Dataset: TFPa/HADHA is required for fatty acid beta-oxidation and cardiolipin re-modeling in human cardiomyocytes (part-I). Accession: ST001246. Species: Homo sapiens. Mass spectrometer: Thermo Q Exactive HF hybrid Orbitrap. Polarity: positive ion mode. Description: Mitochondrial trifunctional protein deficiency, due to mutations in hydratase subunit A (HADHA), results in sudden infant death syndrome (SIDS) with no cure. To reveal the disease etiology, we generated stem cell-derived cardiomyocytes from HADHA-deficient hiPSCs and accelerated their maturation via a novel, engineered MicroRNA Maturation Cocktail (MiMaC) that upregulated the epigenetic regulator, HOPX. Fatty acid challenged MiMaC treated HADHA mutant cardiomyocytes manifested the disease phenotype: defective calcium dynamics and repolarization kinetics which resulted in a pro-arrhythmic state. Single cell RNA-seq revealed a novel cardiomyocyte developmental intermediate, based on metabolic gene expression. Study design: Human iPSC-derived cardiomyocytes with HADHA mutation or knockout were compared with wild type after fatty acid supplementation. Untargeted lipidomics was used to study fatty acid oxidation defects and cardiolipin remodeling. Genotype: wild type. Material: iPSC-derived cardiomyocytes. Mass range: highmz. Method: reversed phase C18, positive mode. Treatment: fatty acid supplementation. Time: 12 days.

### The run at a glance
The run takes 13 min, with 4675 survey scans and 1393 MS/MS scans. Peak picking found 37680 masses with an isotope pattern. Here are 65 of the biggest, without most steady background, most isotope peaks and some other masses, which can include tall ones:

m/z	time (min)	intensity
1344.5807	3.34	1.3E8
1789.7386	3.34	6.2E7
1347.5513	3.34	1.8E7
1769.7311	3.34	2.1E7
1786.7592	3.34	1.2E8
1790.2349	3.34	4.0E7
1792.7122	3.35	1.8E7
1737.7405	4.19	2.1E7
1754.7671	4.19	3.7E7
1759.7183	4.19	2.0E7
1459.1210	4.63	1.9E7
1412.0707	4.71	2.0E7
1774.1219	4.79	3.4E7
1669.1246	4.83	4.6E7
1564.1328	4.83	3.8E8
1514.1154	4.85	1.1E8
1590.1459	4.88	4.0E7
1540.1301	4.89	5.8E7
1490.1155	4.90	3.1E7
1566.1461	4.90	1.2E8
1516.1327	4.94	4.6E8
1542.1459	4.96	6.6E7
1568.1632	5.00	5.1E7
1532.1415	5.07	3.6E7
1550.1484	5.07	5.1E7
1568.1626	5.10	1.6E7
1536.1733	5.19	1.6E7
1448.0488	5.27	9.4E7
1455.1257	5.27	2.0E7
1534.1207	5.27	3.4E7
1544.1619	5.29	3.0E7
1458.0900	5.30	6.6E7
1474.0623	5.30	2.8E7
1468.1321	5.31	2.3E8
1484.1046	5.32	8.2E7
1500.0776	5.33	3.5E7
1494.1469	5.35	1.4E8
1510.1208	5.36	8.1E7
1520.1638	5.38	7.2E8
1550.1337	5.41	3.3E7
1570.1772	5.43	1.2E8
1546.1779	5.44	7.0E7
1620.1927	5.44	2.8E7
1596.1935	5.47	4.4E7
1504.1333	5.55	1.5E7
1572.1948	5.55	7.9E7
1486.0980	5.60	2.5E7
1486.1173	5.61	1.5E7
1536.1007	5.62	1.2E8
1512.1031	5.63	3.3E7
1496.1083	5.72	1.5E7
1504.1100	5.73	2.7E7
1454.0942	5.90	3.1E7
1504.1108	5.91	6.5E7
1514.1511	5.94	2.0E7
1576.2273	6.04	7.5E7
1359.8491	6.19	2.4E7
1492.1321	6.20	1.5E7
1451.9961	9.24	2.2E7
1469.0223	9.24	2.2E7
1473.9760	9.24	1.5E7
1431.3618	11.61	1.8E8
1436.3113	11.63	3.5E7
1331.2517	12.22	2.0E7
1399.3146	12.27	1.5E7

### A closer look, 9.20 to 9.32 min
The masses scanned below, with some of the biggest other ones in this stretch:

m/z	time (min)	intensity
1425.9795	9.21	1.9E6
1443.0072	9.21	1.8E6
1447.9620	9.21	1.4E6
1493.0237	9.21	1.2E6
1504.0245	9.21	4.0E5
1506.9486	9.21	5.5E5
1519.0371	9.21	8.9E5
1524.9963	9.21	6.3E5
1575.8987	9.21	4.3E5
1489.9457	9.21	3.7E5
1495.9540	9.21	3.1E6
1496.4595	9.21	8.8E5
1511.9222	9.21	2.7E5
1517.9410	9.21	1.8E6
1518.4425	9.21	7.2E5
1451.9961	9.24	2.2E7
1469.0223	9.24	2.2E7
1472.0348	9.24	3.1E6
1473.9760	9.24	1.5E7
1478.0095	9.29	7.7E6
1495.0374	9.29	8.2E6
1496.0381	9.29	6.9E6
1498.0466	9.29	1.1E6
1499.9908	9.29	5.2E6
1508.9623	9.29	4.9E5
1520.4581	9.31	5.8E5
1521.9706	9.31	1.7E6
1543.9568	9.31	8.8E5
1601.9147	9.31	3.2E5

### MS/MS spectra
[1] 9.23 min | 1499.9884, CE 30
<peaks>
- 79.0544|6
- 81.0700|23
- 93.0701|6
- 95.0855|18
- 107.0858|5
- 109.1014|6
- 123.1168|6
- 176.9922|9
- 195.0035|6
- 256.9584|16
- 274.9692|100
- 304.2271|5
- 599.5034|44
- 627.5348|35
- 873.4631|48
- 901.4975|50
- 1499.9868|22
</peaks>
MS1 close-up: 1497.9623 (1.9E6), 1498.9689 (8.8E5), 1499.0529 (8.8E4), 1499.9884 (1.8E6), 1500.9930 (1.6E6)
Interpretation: Best ion formula, uncertain: C83H146NaO17P2+. Some main peaks are unassigned, so the spectrum may be mixed.

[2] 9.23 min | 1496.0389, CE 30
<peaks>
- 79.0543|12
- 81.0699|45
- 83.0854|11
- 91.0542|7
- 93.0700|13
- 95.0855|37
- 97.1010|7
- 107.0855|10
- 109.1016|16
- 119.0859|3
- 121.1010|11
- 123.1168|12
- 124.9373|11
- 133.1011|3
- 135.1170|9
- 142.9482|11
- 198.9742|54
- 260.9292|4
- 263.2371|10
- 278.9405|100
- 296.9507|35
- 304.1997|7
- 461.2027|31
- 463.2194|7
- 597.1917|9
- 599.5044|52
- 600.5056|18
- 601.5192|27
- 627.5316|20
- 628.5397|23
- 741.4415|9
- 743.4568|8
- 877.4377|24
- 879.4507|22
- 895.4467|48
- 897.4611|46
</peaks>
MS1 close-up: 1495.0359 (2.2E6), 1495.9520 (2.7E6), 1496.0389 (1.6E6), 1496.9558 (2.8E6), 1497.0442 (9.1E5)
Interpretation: Best ion formula, uncertain: C83H150NO17P2+. The selected precursor is its M+1 isotope peak. (p = 0.74) The spectrum may be mixed.

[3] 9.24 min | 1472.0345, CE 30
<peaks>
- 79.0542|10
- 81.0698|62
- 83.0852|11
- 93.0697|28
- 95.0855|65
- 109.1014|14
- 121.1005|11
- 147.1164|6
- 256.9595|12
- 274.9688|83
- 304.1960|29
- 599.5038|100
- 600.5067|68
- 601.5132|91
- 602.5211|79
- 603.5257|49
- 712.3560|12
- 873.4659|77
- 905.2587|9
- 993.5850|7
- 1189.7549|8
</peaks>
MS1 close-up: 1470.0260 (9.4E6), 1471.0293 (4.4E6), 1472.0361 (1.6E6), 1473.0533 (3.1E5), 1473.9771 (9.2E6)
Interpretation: Low-mass fragments fit 147.1164 C11H15+, 121.1005 C9H13+, 109.1014 C8H13+, 95.0855 C7H11+, 93.0697 C7H9+, 83.0852 C6H11+, 81.0698 C6H9+, 79.0542 C6H7+.

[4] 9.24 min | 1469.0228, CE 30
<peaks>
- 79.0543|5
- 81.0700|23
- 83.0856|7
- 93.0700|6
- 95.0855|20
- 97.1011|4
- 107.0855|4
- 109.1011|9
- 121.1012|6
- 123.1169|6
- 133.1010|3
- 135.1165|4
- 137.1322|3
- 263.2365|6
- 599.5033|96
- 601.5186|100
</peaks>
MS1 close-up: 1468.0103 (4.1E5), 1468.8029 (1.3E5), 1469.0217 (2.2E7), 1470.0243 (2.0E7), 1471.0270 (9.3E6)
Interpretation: Composition C81H148NO17P2+; not identified further. Some main peaks are unassigned, so the spectrum may be mixed.

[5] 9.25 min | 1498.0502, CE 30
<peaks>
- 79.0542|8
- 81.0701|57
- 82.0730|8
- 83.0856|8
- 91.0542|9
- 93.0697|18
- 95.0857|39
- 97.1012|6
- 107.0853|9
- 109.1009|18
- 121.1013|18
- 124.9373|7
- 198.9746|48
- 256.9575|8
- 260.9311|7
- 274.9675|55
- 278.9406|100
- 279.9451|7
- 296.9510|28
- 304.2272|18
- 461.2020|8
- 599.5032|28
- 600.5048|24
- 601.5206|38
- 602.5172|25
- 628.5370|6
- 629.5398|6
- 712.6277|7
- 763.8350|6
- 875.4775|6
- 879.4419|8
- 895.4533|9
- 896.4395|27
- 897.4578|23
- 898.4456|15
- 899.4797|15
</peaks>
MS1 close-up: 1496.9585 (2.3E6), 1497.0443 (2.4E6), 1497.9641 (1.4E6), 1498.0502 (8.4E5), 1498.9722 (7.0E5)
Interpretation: Low-mass fragments fit 121.1013 C9H13+, 109.1009 C8H13+, 107.0853 C8H11+, 97.1012 C7H13+, 95.0857 C7H11+, 93.0697 C7H9+, 91.0542 C7H7+, 83.0856 C6H11+, 81.0701 C6H9+, 79.0542 C6H7+. The spectrum may be mixed.

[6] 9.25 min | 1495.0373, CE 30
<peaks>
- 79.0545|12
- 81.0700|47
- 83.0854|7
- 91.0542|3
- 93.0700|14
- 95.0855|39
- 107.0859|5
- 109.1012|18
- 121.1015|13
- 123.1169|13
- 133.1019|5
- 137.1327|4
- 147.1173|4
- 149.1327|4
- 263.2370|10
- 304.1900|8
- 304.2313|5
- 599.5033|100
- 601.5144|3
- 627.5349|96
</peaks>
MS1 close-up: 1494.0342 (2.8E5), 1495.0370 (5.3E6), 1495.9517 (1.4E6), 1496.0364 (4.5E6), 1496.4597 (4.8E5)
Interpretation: Elutes with scan 1, and together they fit one molecule, C83H146O17P2, as [M+Na]+ there and [M+NH4]+ here. The ion is then C83H150NO17P2+.

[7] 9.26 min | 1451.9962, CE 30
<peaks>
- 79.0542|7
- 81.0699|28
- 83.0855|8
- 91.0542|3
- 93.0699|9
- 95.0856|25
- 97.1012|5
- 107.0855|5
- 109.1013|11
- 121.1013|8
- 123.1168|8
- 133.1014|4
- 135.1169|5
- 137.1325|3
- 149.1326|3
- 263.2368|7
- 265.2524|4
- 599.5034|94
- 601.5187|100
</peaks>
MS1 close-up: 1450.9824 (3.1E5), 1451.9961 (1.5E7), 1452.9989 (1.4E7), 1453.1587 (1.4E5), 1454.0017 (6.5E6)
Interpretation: Appears at about the same time as scan 4, and the two masses fit one molecule, C81H144O17P2, as [M+NH4]+ there and [M+H]+ here. The ion is then C81H145O17P2+.

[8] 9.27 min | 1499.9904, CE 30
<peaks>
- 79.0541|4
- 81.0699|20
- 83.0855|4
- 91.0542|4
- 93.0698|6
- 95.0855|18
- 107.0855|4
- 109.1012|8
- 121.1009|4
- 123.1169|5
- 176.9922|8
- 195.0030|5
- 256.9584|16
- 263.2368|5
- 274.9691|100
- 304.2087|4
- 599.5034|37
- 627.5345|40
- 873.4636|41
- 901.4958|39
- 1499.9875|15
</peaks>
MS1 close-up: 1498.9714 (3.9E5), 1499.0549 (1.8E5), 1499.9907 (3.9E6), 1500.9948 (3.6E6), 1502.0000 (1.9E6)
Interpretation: Best ion formula, uncertain: C83H146NaO17P2+.

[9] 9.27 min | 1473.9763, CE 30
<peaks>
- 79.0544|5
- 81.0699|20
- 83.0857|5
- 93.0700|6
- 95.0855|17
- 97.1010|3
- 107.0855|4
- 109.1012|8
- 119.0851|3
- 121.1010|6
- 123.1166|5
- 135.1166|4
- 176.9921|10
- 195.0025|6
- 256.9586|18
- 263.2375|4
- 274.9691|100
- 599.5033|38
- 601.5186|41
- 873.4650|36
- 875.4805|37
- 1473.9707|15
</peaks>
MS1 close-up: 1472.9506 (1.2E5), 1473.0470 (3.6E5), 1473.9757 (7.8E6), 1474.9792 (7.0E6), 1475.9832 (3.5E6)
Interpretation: Appears at about the same time as scan 4, and together they fit one molecule, C81H144O17P2, as [M+NH4]+ there and [M+Na]+ here. Probably CL 72:7, C81H144O17P2, as [M+Na]+. (p = 0.74).
Fragment ions:
  79.0544 C6H7+
  81.0699 C6H9+
  83.0857 C6H11+
  93.0700 C7H9+
  95.0855 C7H11+
  109.1012 C8H13+
  121.1010 C9H13+
  123.1166 C9H15+
  176.9921 C3H7NaO5P+
  195.0025 C3H9NaO6P+
  256.9586 C3H8NaO8P2+
  263.2375 C18H31O+
  274.9691 C3H10NaO9P2+
  1473.9707 C81H144NaO17P2+ precursor

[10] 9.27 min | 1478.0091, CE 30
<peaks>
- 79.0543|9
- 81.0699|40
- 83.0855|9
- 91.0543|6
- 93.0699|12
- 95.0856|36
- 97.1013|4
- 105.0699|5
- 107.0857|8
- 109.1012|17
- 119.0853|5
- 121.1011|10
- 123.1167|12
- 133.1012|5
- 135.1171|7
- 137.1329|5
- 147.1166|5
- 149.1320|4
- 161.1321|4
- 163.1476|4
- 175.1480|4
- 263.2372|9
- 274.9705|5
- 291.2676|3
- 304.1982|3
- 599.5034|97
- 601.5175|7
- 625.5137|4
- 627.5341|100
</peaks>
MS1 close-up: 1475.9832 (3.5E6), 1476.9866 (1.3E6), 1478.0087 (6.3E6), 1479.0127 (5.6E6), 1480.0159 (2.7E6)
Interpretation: Comes out with scan 1, and the two masses fit one molecule, C83H146O17P2, as [M+Na]+ there and [M+H]+ here. The ion is then C83H147O17P2+.

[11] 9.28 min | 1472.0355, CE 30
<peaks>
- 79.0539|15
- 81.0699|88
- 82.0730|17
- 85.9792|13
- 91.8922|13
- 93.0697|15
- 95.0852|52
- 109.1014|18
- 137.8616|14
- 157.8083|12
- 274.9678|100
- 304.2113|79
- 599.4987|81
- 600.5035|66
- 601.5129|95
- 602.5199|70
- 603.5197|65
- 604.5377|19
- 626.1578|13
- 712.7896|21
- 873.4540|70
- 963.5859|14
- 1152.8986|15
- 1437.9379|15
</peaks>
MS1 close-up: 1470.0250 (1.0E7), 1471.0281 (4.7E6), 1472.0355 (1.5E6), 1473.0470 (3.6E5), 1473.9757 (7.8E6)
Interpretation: Low-mass fragments fit 109.1014 C8H13+, 95.0852 C7H11+, 93.0697 C7H9+, 81.0699 C6H9+, 79.0539 C6H7+.

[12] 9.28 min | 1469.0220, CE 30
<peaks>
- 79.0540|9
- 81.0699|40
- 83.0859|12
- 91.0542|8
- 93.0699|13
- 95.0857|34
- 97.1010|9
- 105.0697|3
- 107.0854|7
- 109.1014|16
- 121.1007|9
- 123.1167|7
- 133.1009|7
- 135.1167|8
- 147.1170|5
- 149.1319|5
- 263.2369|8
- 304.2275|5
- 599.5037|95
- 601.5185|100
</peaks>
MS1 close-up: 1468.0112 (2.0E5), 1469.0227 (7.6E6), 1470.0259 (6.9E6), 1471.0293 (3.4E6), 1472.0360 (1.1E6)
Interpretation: Appears at about the same time as scan 9, and the two masses fit one molecule, C81H144O17P2, as [M+Na]+ there and [M+NH4]+ here. That would make the ion C81H148NO17P2+.

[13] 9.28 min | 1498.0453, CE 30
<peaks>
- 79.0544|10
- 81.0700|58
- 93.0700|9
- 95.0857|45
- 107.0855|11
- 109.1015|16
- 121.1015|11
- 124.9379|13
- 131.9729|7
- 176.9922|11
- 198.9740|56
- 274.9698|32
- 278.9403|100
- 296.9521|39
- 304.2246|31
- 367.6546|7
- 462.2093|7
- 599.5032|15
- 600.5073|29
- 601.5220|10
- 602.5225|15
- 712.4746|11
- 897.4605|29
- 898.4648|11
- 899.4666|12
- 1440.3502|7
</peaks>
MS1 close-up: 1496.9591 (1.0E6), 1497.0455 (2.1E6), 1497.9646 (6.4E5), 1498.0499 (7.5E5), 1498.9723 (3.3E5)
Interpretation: Low-mass fragments fit 121.1015 C9H13+, 109.1015 C8H13+, 107.0855 C8H11+, 95.0857 C7H11+, 93.0700 C7H9+, 81.0700 C6H9+, 79.0544 C6H7+.

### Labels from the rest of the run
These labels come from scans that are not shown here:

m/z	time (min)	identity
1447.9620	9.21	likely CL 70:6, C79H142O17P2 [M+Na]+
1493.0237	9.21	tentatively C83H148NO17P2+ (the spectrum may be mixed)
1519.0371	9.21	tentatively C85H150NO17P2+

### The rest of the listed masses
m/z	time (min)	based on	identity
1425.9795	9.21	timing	probably [M+H]+ of the molecule that gives 1447.9620 (likely CL 70:6)
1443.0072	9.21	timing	probably [M+NH4]+ of the molecule that gives 1447.9620 (likely CL 70:6)
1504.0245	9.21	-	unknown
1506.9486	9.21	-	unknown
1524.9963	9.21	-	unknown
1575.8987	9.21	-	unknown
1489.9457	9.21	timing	probably [M+K]+ of the molecule that gives 1473.9760 (likely CL 72:7)
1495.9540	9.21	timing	probably [M+2Na-H]+ of the molecule that gives 1473.9760 (likely CL 72:7)
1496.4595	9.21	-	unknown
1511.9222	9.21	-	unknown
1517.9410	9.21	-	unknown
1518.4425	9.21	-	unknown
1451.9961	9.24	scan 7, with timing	probably [M+H]+ of the molecule that gives 1473.9760 (likely CL 72:7)
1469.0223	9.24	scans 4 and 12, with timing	probably [M+NH4]+ of the molecule that gives 1473.9760 (likely CL 72:7)
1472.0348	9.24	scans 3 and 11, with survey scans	probably an isotope peak of 1469.0223
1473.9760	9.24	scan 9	likely CL 72:7, C81H144O17P2 [M+Na]+
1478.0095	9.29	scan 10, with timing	probably [M+H]+ of the molecule that gives 1495.0374 (tentatively C83H146O17P2)
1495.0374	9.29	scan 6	tentatively C83H150NO17P2+ (the spectrum may be mixed), which with 1478.0095, 1499.9908 and 1521.9706 fits [M+NH4]+ of C83H146O17P2
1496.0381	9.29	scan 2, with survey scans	probably an isotope peak of 1495.0374
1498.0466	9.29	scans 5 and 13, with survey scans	probably an isotope peak of 1495.0374
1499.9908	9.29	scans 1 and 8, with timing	probably [M+Na]+ of the molecule that gives 1495.0374 (tentatively C83H146O17P2)
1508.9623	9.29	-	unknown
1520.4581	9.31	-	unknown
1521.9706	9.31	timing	probably [M+2Na-H]+ of the molecule that gives 1495.0374 (tentatively C83H146O17P2)
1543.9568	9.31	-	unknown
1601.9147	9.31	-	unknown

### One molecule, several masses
- At 9.21 min, 3 masses probably come from one molecule, likely CL 70:6 (C79H142O17P2): 1447.9620 [M+Na]+, 1425.9795 [M+H]+ and 1443.0072 [M+NH4]+.
- At 9.24 min, 5 masses probably come from one molecule, likely CL 72:7 (C81H144O17P2): 1473.9760 [M+Na]+, 1451.9961 [M+H]+, 1469.0223 [M+NH4]+, 1489.9457 [M+K]+ and 1495.9540 [M+2Na-H]+.
- At 9.29 min, 4 masses probably come from one molecule, C83H146O17P2: 1495.0374 [M+NH4]+, 1478.0095 [M+H]+, 1499.9908 [M+Na]+ and 1521.9706 [M+2Na-H]+.